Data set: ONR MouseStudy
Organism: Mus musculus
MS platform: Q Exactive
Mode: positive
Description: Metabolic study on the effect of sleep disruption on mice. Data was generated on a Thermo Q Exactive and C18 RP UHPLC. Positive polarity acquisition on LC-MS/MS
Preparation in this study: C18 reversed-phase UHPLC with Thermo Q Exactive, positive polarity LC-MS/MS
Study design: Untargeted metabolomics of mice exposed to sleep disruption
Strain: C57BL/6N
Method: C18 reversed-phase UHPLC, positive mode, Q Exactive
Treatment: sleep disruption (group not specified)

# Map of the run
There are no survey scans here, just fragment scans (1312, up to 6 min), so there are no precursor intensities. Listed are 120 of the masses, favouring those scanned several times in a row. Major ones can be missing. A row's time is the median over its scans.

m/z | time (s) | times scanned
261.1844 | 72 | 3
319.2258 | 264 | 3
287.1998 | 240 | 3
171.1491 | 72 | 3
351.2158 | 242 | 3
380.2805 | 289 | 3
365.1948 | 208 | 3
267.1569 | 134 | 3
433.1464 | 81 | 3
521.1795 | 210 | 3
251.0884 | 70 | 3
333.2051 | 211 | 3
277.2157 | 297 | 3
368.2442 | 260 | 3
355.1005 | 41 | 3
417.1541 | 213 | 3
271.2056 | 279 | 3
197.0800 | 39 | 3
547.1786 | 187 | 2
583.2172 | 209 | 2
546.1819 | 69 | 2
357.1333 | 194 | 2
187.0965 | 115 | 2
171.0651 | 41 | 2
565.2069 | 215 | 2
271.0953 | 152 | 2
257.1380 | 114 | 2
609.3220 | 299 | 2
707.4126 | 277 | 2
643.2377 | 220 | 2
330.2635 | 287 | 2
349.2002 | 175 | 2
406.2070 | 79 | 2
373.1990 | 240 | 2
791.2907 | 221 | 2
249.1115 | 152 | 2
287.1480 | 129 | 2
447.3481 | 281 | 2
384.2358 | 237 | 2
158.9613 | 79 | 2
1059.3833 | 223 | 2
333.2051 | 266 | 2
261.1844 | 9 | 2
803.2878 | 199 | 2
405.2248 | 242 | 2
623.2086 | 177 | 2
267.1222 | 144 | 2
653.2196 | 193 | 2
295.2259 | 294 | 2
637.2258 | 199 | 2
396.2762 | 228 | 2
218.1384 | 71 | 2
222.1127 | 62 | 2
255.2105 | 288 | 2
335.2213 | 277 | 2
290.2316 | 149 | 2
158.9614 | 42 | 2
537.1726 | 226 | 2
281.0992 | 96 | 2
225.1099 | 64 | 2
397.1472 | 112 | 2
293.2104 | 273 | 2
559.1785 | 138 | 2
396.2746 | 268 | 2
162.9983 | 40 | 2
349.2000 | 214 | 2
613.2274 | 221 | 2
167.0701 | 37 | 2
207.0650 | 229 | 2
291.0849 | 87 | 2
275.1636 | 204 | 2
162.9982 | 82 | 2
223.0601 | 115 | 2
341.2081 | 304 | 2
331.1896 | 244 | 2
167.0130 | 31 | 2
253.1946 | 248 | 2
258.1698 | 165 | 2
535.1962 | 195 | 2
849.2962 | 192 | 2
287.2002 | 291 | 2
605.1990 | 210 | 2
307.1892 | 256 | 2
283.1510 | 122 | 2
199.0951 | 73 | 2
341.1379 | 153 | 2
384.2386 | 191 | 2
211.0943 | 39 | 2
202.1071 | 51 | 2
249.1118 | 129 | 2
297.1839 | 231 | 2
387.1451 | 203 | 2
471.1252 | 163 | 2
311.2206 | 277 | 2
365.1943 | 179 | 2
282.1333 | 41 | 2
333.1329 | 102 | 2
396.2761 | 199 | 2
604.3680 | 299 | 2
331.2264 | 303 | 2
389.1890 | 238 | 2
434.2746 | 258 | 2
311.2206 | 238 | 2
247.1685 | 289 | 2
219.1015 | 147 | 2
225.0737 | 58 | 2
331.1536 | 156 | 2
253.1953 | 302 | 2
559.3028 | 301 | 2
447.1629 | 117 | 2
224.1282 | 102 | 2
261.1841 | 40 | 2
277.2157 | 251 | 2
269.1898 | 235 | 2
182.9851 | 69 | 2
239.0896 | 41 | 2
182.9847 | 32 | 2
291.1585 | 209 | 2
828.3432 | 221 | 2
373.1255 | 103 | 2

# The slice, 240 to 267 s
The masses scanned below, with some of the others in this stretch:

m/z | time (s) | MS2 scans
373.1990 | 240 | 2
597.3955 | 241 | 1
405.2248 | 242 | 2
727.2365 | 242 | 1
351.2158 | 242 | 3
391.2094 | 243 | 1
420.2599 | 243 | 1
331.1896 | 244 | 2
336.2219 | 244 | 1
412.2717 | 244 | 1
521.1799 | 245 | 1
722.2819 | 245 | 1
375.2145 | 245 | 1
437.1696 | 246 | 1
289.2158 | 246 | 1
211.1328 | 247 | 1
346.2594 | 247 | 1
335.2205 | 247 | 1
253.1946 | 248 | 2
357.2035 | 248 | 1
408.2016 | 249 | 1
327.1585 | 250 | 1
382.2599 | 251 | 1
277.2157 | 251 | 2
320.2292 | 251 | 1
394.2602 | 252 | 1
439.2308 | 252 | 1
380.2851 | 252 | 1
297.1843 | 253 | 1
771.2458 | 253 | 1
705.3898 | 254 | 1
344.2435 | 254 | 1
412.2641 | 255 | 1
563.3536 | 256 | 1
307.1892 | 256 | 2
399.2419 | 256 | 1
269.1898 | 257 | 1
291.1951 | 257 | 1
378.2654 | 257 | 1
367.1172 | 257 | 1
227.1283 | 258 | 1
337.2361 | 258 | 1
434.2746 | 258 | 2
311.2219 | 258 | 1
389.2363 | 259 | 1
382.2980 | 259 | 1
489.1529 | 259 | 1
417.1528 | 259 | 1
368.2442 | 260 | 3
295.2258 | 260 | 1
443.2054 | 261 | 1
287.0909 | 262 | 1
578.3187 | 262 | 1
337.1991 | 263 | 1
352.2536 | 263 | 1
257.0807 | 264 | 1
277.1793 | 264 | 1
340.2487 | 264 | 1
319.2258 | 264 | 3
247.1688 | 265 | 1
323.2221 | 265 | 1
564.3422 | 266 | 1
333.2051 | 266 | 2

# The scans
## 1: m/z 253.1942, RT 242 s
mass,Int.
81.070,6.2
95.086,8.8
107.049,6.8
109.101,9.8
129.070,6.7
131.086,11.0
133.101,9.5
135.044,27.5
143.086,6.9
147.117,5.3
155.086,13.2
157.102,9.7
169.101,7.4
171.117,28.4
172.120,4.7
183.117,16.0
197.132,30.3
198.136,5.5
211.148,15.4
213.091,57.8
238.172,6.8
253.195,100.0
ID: Tentative composition C19H25+. Confidence 0.53.
Peaks: 253.195 precursor; 238.172 C18H22+•; 211.148 C16H19+ (loss of C3H6); 197.132 C15H17+ (loss of C4H8); 183.117 C14H15+ (loss of C5H10); 171.117 C13H15+ (loss of C6H10); 169.101 C13H13+ (loss of C6H12); 157.102 C12H13+ (loss of C7H12); 155.086 C12H11+ (loss of C7H14); 147.117 C11H15+ (loss of C8H10); 143.086 C11H11+ (loss of C8H14); 133.101 C10H13+ (loss of C9H12); 131.086 C10H11+ (loss of C9H14); 129.070 C10H9+ (loss of C9H16); 109.101 C8H13+ (loss of C11H12); 95.086 C7H11+ (loss of C12H14); 81.070 C6H9+ (loss of C13H16)

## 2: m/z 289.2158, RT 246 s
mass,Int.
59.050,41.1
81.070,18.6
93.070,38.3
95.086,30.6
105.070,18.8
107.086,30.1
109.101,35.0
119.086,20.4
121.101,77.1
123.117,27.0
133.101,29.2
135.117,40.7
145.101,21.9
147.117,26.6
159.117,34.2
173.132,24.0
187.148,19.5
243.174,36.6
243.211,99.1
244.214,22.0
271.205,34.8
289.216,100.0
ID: The ion is C19H29O2+. Confidence 1.00. Class: Prenol lipids.
Peaks: 289.216 precursor; 271.205 C19H27O+ (loss of H2O); 243.211 C18H27+ (loss of CH2O2); 243.174 C17H23O+ (loss of C2H6O); 187.148 C14H19+ (loss of C5H10O2); 173.132 C13H17+ (loss of C6H12O2); 159.117 C12H15+ (loss of C7H14O2); 147.117 C11H15+ (loss of C8H14O2); 145.101 C11H13+ (loss of C8H16O2); 135.117 C10H15+ (loss of C9H14O2); 133.101 C10H13+ (loss of C9H16O2); 123.117 C9H15+ (loss of C10H14O2); 121.101 C9H13+ (loss of C10H16O2); 119.086 C9H11+ (loss of C10H18O2); 109.101 C8H13+ (loss of C11H16O2); 107.086 C8H11+ (loss of C11H18O2); 105.070 C8H9+ (loss of C11H20O2); 95.086 C7H11+ (loss of C12H18O2); 93.070 C7H9+ (loss of C12H20O2); 81.070 C6H9+; 59.050 C3H7O+

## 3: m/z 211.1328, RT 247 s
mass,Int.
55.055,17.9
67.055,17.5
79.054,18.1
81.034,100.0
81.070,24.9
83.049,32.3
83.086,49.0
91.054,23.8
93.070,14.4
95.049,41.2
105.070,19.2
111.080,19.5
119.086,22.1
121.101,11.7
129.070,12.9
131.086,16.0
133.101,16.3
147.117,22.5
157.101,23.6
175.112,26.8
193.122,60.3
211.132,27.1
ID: The ion is C12H19O3+. Confidence 1.00.
Peaks: 211.132 precursor; 193.122 C12H17O2+ (loss of H2O); 175.112 C12H15O+ (loss of 2 H2O); 157.101 C12H13+ (loss of 3 H2O); 147.117 C11H15+ (loss of CH2O2 + H2O); 133.101 C10H13+ (loss of C2H6O3); 131.086 C10H11+; 129.070 C10H9+; 121.101 C9H13+ (loss of C3H6O3); 119.086 C9H11+ (loss of C3H8O3); 111.080 C7H11O+ (loss of C5H8O2); 105.070 C8H9+ (loss of C4H10O3); 95.049 C6H7O+ (loss of C6H12O2); 93.070 C7H9+ (loss of C5H10O3); 91.054 C7H7+ (loss of C5H12O3); 83.086 C6H11+ (loss of C6H8O3); 83.049 C5H7O+ (loss of C7H12O2); 81.070 C6H9+ (loss of C6H10O3); 81.034 C5H5O+ (loss of C7H14O2); 79.054 C6H7+ (loss of C6H12O3); 67.055 C5H7+ (loss of C7H12O3); 55.055 C4H7+ (loss of C8H12O3)

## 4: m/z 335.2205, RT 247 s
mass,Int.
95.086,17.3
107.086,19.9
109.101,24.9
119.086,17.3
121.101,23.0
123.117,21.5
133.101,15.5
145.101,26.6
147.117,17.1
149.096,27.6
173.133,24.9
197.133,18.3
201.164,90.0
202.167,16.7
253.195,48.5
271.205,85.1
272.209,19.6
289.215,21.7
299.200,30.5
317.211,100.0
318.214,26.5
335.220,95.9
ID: Likely formula C20H30O4 ([M+H]+, ion C20H31O4+). Confidence 0.95. Class: Prenol lipids.
Candidates for C20H30O4 [M+H]+, with the chance of each: 0.09 C=CC1(C)CC(O)C2(CCC3C(C)(C(=O)O)CCCC3(C)C2=O)C1; 0.07 8alpha-8-Hydroxy-12-oxo-13-abieten-18-oic acid, CC(C)C1=CC2(O)CCC3C(C)(C(=O)O)CCCC3(C)C2CC1=O; 0.84 none of these
Peaks: 335.220 precursor; 317.211 C20H29O3+ (loss of H2O); 299.200 C20H27O2+ (loss of 2 H2O); 289.215 C19H29O2+ (loss of CH2O2); 271.205 C19H27O+ (loss of CH2O2 + H2O); 253.195 C19H25+; 201.164 C15H21+ (loss of C5H10O4); 173.133 C13H17+ (loss of C7H14O4); 149.096 C10H13O+ (loss of C10H18O3); 147.117 C11H15+ (loss of C9H16O4); 145.101 C11H13+ (loss of C9H18O4); 133.101 C10H13+; 123.117 C9H15+; 121.101 C9H13+; 119.086 C9H11+; 109.101 C8H13+; 107.086 C8H11+; 95.086 C7H11+

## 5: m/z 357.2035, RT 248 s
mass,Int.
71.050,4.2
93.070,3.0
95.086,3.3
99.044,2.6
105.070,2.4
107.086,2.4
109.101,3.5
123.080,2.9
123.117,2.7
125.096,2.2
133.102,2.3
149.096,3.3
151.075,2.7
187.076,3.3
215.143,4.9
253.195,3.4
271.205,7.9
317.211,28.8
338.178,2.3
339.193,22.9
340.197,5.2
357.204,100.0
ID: Appears at about the same time as scan 4, and together they fit one molecule, C20H30O4, as [M+H]+ there and [M+Na]+ here. So this ion is probably C20H30NaO4+.
Candidates for C20H30O4 [M+Na]+, with the chance of each: 0.09 CC(C)C1=C(O)C2=CCC3C(C)(C(=O)O)CCCC3(C)C2CC1O; 0.08 CC(C)C1(O)C=C2C(=O)CC3C(C)(C(=O)O)CCCC3(C)C2CC1; 0.04 Prostaglandin J2, CCCCCC(O)C=CC1C(=O)C=CC1CC=CCCCC(=O)O; 0.03 8alpha-8-Hydroxy-12-oxo-13-abieten-18-oic acid, CC(C)C1=CC2(O)CCC3C(C)(C(=O)O)CCCC3(C)C2CC1=O; 0.76 none of these
Peaks: 357.204 precursor; 339.193 C20H28NaO3+ (loss of H2O); 317.211 C20H29O3+ (loss of HNaO); 271.205 C19H27O+ (loss of CH3NaO3); 253.195 C19H25+; 215.143 C15H19O+ (loss of C5H11NaO3); 187.076 C12H11O2+; 151.075 C9H11O2+; 149.096 C10H13O+; 133.102 C10H13+; 125.096 C8H13O+; 123.117 C9H15+; 123.080 C8H11O+; 109.101 C8H13+; 107.086 C8H11+; 105.070 C8H9+; 99.044 C5H7O2+; 95.086 C7H11+; 93.070 C7H9+; 71.050 C4H7O+

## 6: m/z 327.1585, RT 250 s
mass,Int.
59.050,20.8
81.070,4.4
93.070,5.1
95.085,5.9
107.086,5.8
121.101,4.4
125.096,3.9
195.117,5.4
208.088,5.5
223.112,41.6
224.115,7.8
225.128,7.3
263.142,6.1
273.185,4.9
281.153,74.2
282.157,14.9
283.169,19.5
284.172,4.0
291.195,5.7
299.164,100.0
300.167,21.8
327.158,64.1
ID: The ion is C20H23O4+. Confidence 1.00.
Peaks: 327.158 precursor; 299.164 C19H23O3+ (loss of CO); 283.169 C19H23O2+ (loss of CO2); 281.153 C19H21O2+ (loss of CH2O2); 263.142 C19H19O+ (loss of CH2O2 + H2O); 225.128 C16H17O+ (loss of C4H6O3); 223.112 C16H15O+ (loss of C4H8O3); 195.117 C15H15+ (loss of C5H8O4); 121.101 C9H13+; 107.086 C8H11+; 95.085 C7H11+; 93.070 C7H9+; 81.070 C6H9+; 59.050 C3H7O+

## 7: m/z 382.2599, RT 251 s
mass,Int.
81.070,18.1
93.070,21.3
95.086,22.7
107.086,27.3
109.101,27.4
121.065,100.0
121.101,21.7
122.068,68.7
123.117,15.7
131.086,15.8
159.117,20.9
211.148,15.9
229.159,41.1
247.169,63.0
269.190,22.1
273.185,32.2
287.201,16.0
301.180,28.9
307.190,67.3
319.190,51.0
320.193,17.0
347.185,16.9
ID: Small ions: 159.117 C12H15+, 131.086 C10H11+, 123.117 C9H15+, 121.101 C9H13+, 121.065 C8H9O+, 109.101 C8H13+, 107.086 C8H11+, 95.086 C7H11+, 93.070 C7H9+, 81.070 C6H9+. No formula scored well. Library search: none.

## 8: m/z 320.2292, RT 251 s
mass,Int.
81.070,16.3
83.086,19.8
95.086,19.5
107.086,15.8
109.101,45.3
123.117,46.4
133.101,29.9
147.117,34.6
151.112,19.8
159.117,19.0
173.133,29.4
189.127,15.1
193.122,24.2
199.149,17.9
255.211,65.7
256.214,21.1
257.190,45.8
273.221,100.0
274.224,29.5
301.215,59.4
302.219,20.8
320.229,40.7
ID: Likely formula C20H30O3 ([M+H]+, ion C20H31O3+). The selected precursor is its M+1 isotope peak. Confidence 0.71.

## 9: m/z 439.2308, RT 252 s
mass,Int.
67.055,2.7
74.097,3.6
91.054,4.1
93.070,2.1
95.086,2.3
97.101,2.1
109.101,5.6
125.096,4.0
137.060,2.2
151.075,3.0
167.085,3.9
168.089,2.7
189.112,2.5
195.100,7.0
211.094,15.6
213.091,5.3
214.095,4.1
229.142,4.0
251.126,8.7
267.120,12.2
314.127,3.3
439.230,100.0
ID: Likely formula C21H36O8 ([M+Na]+, ion C21H36NaO8+). Confidence 0.92.
Peaks: 439.230 precursor; 267.120 C12H20NaO5+ (loss of C9H16O3); 251.126 C12H20NaO4+ (loss of C9H16O4); 229.142 C10H22NaO4+; 213.091 C14H13O2+; 211.094 C9H16NaO4+; 195.100 C9H16NaO3+; 189.112 C9H17O4+; 167.085 C13H11+; 151.075 C9H11O2+; 137.060 C8H9O2+; 125.096 C8H13O+; 109.101 C8H13+; 97.101 C7H13+; 95.086 C7H11+; 93.070 C7H9+; 91.054 C7H7+; 67.055 C5H7+

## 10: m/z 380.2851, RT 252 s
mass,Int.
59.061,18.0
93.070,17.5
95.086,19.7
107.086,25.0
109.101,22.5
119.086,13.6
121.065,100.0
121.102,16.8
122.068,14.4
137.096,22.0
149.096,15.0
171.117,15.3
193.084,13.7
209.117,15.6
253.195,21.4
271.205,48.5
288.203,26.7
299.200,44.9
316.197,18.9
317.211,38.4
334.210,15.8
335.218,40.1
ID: Small ions: 171.117 C13H15+, 149.096 C10H13O+, 121.102 C9H13+, 121.065 C8H9O+, 119.086 C9H11+, 109.101 C8H13+, 107.086 C8H11+, 95.086 C7H11+, 93.070 C7H9+, 59.061 C2H7N2+. No formula scored well. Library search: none.

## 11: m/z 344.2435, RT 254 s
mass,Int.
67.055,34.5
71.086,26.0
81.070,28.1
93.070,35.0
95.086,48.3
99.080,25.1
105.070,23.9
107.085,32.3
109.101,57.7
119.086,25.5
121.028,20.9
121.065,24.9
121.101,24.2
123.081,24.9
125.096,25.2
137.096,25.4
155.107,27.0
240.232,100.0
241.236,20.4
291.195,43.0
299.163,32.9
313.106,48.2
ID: The ion is C18H34NO5+. Confidence 0.98.
Peaks: 291.195 C18H27O3+ (loss of 2 H2O + NH3); 240.232 C15H30NO+ (loss of C3H4O4); 155.107 C9H15O2+ (loss of C9H19NO3); 137.096 C9H13O+; 125.096 C8H13O+; 123.081 C8H11O+; 121.101 C9H13+; 121.065 C8H9O+; 121.028 C7H5O2+; 119.086 C9H11+; 109.101 C8H13+; 107.085 C8H11+; 105.070 C8H9+; 99.080 C6H11O+; 95.086 C7H11+; 93.070 C7H9+; 81.070 C6H9+; 71.086 C5H11+; 67.055 C5H7+

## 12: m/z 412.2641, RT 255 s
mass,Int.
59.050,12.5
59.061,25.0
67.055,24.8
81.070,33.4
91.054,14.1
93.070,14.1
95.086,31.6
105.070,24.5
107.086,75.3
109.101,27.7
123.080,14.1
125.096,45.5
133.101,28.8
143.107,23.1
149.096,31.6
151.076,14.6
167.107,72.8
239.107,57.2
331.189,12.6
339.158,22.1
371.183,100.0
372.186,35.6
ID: Small ions: 143.107 C8H15O2+, 133.101 C10H13+, 109.101 C8H13+, 107.086 C8H11+, 105.070 C8H9+, 95.086 C7H11+, 93.070 C7H9+, 91.054 C7H7+, 81.070 C6H9+, 67.055 C5H7+, 59.061 C2H7N2+, 59.050 C3H7O+. No formula scored well. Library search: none.

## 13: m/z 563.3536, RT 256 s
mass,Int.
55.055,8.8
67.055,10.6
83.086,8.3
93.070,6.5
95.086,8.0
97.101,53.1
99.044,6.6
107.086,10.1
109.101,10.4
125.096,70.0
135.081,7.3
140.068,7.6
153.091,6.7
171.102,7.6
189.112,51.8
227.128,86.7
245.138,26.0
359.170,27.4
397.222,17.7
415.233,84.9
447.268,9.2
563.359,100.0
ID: Small ions: 135.081 C9H11O+, 125.096 C8H13O+, 109.101 C8H13+, 107.086 C8H11+, 97.101 C7H13+, 95.086 C7H11+, 93.070 C7H9+, 83.086 C6H11+, 67.055 C5H7+, 55.055 C4H7+. Ranked ion formulas (unconfirmed): C27H51N2O10+ 0.44; C30H52NaO8+ 0.09. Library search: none.

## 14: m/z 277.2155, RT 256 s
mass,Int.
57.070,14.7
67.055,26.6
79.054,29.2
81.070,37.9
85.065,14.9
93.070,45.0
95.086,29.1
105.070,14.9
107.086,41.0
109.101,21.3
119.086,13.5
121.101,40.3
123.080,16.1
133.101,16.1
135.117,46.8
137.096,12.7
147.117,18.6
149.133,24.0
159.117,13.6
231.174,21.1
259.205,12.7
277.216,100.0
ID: The ion is C18H29O2+. Confidence 1.00. Class: Fatty Acyls.
Peaks: 277.216 precursor; 259.205 C18H27O+ (loss of H2O); 231.174 C16H23O+ (loss of C2H6O); 159.117 C12H15+ (loss of C6H14O2); 149.133 C11H17+ (loss of C7H12O2); 147.117 C11H15+ (loss of C7H14O2); 137.096 C9H13O+ (loss of C9H16O); 135.117 C10H15+ (loss of C8H14O2); 133.101 C10H13+ (loss of C8H16O2); 123.080 C8H11O+ (loss of C10H18O); 121.101 C9H13+ (loss of C9H16O2); 119.086 C9H11+ (loss of C9H18O2); 109.101 C8H13+ (loss of C10H16O2); 107.086 C8H11+ (loss of C10H18O2); 105.070 C8H9+ (loss of C10H20O2); 95.086 C7H11+ (loss of C11H18O2); 93.070 C7H9+ (loss of C11H20O2); 85.065 C5H9O+ (loss of C13H20O); 81.070 C6H9+ (loss of C12H20O2); 79.054 C6H7+ (loss of C12H22O2); 67.055 C5H7+; 57.070 C4H9+

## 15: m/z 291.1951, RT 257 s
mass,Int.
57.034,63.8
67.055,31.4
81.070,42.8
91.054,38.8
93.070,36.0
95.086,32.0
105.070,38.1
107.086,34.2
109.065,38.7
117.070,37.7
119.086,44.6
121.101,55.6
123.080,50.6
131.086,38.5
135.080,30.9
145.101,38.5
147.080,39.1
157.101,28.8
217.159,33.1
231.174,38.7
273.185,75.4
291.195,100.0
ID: The ion is C18H27O3+. Confidence 1.00.
Peaks: 291.195 precursor; 273.185 C18H25O2+ (loss of H2O); 231.174 C16H23O+ (loss of C2H4O2); 217.159 C15H21O+ (loss of C3H6O2); 157.101 C12H13+ (loss of C6H14O3); 147.080 C10H11O+ (loss of C8H16O2); 145.101 C11H13+ (loss of C7H14O3); 135.080 C9H11O+ (loss of C9H16O2); 131.086 C10H11+ (loss of C8H16O3); 123.080 C8H11O+ (loss of C10H16O2); 121.101 C9H13+ (loss of C9H14O3); 119.086 C9H11+ (loss of C9H16O3); 117.070 C9H9+ (loss of C9H18O3); 109.065 C7H9O+ (loss of C11H18O2); 107.086 C8H11+ (loss of C10H16O3); 105.070 C8H9+ (loss of C10H18O3); 95.086 C7H11+ (loss of C11H16O3); 93.070 C7H9+ (loss of C11H18O3); 91.054 C7H7+; 81.070 C6H9+; 67.055 C5H7+; 57.034 C3H5O+

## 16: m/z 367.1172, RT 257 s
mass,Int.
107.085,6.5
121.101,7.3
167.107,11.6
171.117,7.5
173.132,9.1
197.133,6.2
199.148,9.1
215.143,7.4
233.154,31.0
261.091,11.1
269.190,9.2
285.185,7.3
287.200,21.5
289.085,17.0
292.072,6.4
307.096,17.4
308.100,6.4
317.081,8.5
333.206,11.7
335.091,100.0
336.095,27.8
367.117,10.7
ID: Likely formula C21H18O6 ([M+H]+, ion C21H19O6+). Confidence 0.94.
Peaks: 367.117 precursor; 335.091 C20H15O5+ (loss of CH4O); 317.081 C20H13O4+; 307.096 C19H15O4+ (loss of C2H4O2); 289.085 C19H13O3+ (loss of C2H6O3); 261.091 C18H13O2+ (loss of C3H6O4); 171.117 C13H15+ (loss of C8H4O6); 121.101 C9H13+; 107.085 C8H11+

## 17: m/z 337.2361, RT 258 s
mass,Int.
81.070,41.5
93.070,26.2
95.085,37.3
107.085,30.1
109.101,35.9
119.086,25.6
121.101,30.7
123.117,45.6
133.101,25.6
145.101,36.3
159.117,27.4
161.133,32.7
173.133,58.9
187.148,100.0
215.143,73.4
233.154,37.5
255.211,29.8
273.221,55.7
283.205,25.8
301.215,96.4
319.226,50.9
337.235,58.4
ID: Likely formula C20H32O4 ([M+H]+, ion C20H33O4+). Confidence 0.95.
Peaks: 337.235 precursor; 319.226 C20H31O3+ (loss of H2O); 301.215 C20H29O2+ (loss of 2 H2O); 283.205 C20H27O+ (loss of 3 H2O); 273.221 C19H29O+ (loss of CH2O2 + H2O); 255.211 C19H27+; 233.154 C15H21O2+ (loss of C5H12O2); 187.148 C14H19+ (loss of C6H14O4); 173.133 C13H17+ (loss of C7H16O4); 161.133 C12H17+ (loss of C8H16O4); 159.117 C12H15+ (loss of C8H18O4); 145.101 C11H13+ (loss of C9H20O4); 133.101 C10H13+; 123.117 C9H15+; 121.101 C9H13+; 119.086 C9H11+; 109.101 C8H13+; 107.085 C8H11+; 95.085 C7H11+; 93.070 C7H9+; 81.070 C6H9+

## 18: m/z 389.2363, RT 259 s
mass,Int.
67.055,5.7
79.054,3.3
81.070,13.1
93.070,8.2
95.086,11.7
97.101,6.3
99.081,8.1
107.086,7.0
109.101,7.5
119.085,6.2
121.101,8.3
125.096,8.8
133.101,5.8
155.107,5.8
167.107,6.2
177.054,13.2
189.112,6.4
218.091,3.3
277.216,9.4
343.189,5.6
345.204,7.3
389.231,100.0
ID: Small ions: 155.107 C9H15O2+, 133.101 C10H13+, 121.101 C9H13+, 119.085 C9H11+, 109.101 C8H13+, 107.086 C8H11+, 99.081 C6H11O+, 97.101 C7H13+, 95.086 C7H11+, 93.070 C7H9+, 81.070 C6H9+, 79.054 C6H7+, 67.055 C5H7+. No formula scored well. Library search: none.

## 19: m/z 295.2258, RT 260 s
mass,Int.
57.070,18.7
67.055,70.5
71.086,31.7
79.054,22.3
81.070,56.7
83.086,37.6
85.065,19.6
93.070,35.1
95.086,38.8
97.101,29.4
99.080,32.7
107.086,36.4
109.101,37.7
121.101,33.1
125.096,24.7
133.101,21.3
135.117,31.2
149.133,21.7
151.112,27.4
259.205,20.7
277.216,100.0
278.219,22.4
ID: The ion is C18H31O3+. Confidence 1.00.
Peaks: 277.216 C18H29O2+ (loss of H2O); 259.205 C18H27O+ (loss of 2 H2O); 151.112 C10H15O+ (loss of C8H16O2); 149.133 C11H17+ (loss of C7H14O3); 135.117 C10H15+ (loss of C8H16O3); 133.101 C10H13+ (loss of C8H18O3); 125.096 C8H13O+ (loss of C10H18O2); 121.101 C9H13+ (loss of C9H18O3); 109.101 C8H13+ (loss of C10H18O3); 107.086 C8H11+ (loss of C10H20O3); 99.080 C6H11O+ (loss of C12H20O2); 97.101 C7H13+ (loss of C11H18O3); 95.086 C7H11+; 93.070 C7H9+; 85.065 C5H9O+; 83.086 C6H11+; 81.070 C6H9+; 79.054 C6H7+; 71.086 C5H11+; 67.055 C5H7+; 57.070 C4H9+

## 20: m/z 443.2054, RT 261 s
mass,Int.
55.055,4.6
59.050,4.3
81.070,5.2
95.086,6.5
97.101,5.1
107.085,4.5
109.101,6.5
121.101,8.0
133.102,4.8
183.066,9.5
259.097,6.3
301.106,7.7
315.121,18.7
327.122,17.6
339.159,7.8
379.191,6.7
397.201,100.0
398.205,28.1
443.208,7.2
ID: Formula only (level 4): ion C25H31O7+; adduct uncertain.
Peaks: 443.208 precursor; 397.201 C24H29O5+ (loss of CH2O2); 379.191 C24H27O4+ (loss of CH2O2 + H2O); 339.159 C21H23O4+ (loss of C4H8O3); 327.122 C19H19O5+ (loss of C6H12O2); 315.121 C18H19O5+ (loss of C7H12O2); 301.106 C17H17O5+ (loss of C8H14O2); 259.097 C15H15O4+ (loss of C10H16O3); 183.066 C9H11O4+; 133.102 C10H13+; 121.101 C9H13+; 109.101 C8H13+; 107.085 C8H11+; 97.101 C7H13+; 95.086 C7H11+; 81.070 C6H9+; 59.050 C3H7O+; 55.055 C4H7+

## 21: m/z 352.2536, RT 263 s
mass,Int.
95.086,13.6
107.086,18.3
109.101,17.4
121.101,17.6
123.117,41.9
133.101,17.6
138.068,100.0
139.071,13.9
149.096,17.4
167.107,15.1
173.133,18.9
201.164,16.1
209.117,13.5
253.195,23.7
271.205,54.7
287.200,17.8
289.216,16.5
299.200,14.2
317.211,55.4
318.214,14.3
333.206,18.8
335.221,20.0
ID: Small ions: 149.096 C10H13O+, 133.101 C10H13+, 123.117 C9H15+, 121.101 C9H13+, 109.101 C8H13+, 107.086 C8H11+, 95.086 C7H11+. No formula scored well. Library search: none.

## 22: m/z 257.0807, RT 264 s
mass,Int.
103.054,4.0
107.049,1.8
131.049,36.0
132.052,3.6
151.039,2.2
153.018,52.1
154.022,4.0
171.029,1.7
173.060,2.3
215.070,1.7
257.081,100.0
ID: [M+H]+ of Pinocembrin (C15H12O4); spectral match. O=C1CC(c2ccccc2)Oc2cc(O)cc(O)c21. Belongs to Flavonoids.
Peaks: 257.081 precursor; 215.070 C13H11O3+ (loss of C2H2O); 173.060 C11H9O2+ (loss of C4H4O2); 153.018 C7H5O4+ (loss of C8H8); 151.039 C8H7O3+ (loss of C7H6O); 131.049 C9H7O+ (loss of C6H6O3); 107.049 C7H7O+ (loss of C8H6O3); 103.054 C8H7+ (loss of C7H6O4)

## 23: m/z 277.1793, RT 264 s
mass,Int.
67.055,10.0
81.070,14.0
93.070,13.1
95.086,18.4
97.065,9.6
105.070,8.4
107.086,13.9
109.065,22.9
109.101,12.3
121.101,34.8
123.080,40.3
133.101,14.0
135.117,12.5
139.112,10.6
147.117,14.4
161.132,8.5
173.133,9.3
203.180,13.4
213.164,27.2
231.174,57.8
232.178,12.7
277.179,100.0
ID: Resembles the [M+H-H2O]+ spectrum of a known compound (C=C1CCC2C(C)(C(=O)O)CCCC2(C)C1CCC(=CCO)CO, m/z 319.2268); the precursor differs by -C3H6. Ion formula C17H25O3+. The scaffold is a hypothesis.
Peaks: 277.179 precursor; 231.174 C16H23O+ (loss of CH2O2); 213.164 C16H21+ (loss of CH2O2 + H2O); 173.133 C13H17+ (loss of C4H8O3); 161.132 C12H17+ (loss of C5H8O3); 147.117 C11H15+ (loss of C6H10O3); 135.117 C10H15+ (loss of C7H10O3); 133.101 C10H13+ (loss of C7H12O3); 123.080 C8H11O+ (loss of C9H14O2); 121.101 C9H13+ (loss of C8H12O3); 109.101 C8H13+ (loss of C9H12O3); 109.065 C7H9O+ (loss of C10H16O2); 107.086 C8H11+ (loss of C9H14O3); 105.070 C8H9+ (loss of C9H16O3); 97.065 C6H9O+ (loss of C11H16O2); 95.086 C7H11+ (loss of C10H14O3); 93.070 C7H9+ (loss of C10H16O3); 81.070 C6H9+ (loss of C11H16O3); 67.055 C5H7+

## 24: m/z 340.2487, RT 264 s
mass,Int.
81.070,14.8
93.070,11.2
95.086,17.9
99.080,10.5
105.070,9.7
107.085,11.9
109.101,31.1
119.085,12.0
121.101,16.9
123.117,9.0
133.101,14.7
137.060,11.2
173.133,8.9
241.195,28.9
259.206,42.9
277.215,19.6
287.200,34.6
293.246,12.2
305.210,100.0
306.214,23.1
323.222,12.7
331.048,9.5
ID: Likely formula C19H30O4 ([M+NH4]+, ion C19H34NO4+). Confidence 0.98.
Peaks: 323.222 C19H31O4+ (loss of NH3); 305.210 C19H29O3+ (loss of H2O + NH3); 287.200 C19H27O2+ (loss of 2 H2O + NH3); 277.215 C18H29O2+ (loss of CH5NO2); 259.206 C18H27O+; 241.195 C18H25+; 173.133 C13H17+; 137.060 C8H9O2+; 133.101 C10H13+; 123.117 C9H15+; 121.101 C9H13+; 119.085 C9H11+; 109.101 C8H13+; 107.085 C8H11+; 105.070 C8H9+; 99.080 C6H11O+; 95.086 C7H11+; 93.070 C7H9+; 81.070 C6H9+

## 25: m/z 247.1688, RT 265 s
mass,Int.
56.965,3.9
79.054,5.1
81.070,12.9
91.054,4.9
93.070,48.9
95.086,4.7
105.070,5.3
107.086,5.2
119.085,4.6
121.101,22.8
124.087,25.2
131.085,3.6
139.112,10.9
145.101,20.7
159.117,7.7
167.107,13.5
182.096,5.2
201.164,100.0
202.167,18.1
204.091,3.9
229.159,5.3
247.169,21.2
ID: The ion is C16H23O2+. May be an in-source fragment. Confidence 1.00.
Peaks: 247.169 precursor; 229.159 C16H21O+ (loss of H2O); 201.164 C15H21+ (loss of CH2O2); 167.107 C10H15O2+ (loss of C6H8); 159.117 C12H15+ (loss of C4H8O2); 145.101 C11H13+ (loss of C5H10O2); 139.112 C9H15O+ (loss of C7H8O); 121.101 C9H13+ (loss of C7H10O2); 119.085 C9H11+ (loss of C7H12O2); 107.086 C8H11+ (loss of C8H12O2); 105.070 C8H9+ (loss of C8H14O2); 95.086 C7H11+ (loss of C9H12O2); 93.070 C7H9+ (loss of C9H14O2); 91.054 C7H7+ (loss of C9H16O2); 81.070 C6H9+ (loss of C10H14O2); 79.054 C6H7+ (loss of C10H16O2)

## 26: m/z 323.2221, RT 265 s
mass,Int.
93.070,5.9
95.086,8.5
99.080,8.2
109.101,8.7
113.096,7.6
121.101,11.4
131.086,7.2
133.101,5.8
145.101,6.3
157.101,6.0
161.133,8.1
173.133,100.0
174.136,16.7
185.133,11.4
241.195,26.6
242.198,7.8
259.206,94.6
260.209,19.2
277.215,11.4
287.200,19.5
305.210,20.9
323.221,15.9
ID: Elutes with scan 24, and together they fit one molecule, C19H30O4, as [M+NH4]+ there and [M+H]+ here. That would make the ion C19H31O4+.
Peaks: 323.221 precursor; 305.210 C19H29O3+ (loss of H2O); 287.200 C19H27O2+ (loss of 2 H2O); 277.215 C18H29O2+ (loss of CH2O2); 259.206 C18H27O+ (loss of CH2O2 + H2O); 241.195 C18H25+; 173.133 C13H17+ (loss of C6H14O4); 161.133 C12H17+ (loss of C7H14O4); 157.101 C12H13+; 145.101 C11H13+ (loss of C8H18O4); 133.101 C10H13+ (loss of C9H18O4); 131.086 C10H11+ (loss of C9H20O4); 121.101 C9H13+; 113.096 C7H13O+; 109.101 C8H13+; 99.080 C6H11O+; 95.086 C7H11+; 93.070 C7H9+

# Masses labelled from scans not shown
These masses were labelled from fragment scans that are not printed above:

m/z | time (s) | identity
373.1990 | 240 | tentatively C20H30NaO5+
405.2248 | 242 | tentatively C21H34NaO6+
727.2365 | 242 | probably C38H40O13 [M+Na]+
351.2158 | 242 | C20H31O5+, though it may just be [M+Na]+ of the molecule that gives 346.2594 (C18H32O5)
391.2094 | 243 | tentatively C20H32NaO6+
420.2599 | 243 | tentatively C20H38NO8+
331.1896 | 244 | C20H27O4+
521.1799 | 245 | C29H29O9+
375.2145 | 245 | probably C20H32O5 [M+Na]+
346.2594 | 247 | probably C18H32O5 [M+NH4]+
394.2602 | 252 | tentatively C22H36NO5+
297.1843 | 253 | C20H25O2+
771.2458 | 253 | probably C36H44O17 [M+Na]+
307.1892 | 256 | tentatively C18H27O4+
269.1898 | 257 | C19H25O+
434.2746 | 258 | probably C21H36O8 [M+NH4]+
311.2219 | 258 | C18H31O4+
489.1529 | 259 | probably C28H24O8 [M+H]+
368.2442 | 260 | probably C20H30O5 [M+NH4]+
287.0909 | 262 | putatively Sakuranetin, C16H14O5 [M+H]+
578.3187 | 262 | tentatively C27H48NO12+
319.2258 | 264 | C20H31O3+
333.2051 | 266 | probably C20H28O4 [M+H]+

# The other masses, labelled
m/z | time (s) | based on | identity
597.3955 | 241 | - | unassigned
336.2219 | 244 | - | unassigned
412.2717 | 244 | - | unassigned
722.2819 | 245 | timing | probably [M+NH4]+ of the molecule that gives 727.2365 (C38H40O13)
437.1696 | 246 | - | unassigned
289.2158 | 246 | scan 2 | C19H29O2+
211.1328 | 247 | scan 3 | C12H19O3+
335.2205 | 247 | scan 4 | probably C20H30O4 [M+H]+
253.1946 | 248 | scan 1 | tentatively C19H25+
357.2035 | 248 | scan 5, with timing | probably [M+Na]+ of the molecule that gives 335.2205 (C20H30O4)
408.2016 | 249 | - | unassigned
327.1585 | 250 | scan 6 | C20H23O4+
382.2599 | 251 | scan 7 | unassigned
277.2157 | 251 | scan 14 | C18H29O2+
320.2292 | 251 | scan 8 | perhaps an isotope peak of C20H31O3+
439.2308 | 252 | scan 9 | probably C21H36O8 [M+Na]+
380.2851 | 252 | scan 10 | unassigned
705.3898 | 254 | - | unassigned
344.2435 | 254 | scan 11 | C18H34NO5+
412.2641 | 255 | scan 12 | unassigned
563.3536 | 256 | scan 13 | unassigned
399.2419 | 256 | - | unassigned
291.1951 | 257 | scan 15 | C18H27O3+
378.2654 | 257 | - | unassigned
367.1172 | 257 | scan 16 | probably C21H18O6 [M+H]+
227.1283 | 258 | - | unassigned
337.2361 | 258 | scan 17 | probably C20H32O4 [M+H]+
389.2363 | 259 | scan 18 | unassigned
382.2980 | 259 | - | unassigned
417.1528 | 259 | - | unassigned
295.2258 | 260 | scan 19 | C18H31O3+
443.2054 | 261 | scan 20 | C25H31O7+
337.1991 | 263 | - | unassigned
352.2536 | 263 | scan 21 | unassigned
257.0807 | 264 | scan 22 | putatively Pinocembrin, C15H12O4 [M+H]+
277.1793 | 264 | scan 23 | C17H25O3+
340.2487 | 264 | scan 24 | probably C19H30O4 [M+NH4]+
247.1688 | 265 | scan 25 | C16H23O2+
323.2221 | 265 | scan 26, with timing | probably [M+H]+ of the molecule that gives 340.2487 (C19H30O4)
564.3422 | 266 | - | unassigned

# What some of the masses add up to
- At 242 s, 2 masses probably come from one molecule, C38H40O13: 727.2365 [M+Na]+ and 722.2819 [M+NH4]+.
- At 247 s, 2 masses probably come from one molecule, C20H30O4: 335.2205 [M+H]+ and 357.2035 [M+Na]+.
- At 264 s, 2 masses probably come from one molecule, C19H30O4: 340.2487 [M+NH4]+ and 323.2221 [M+H]+.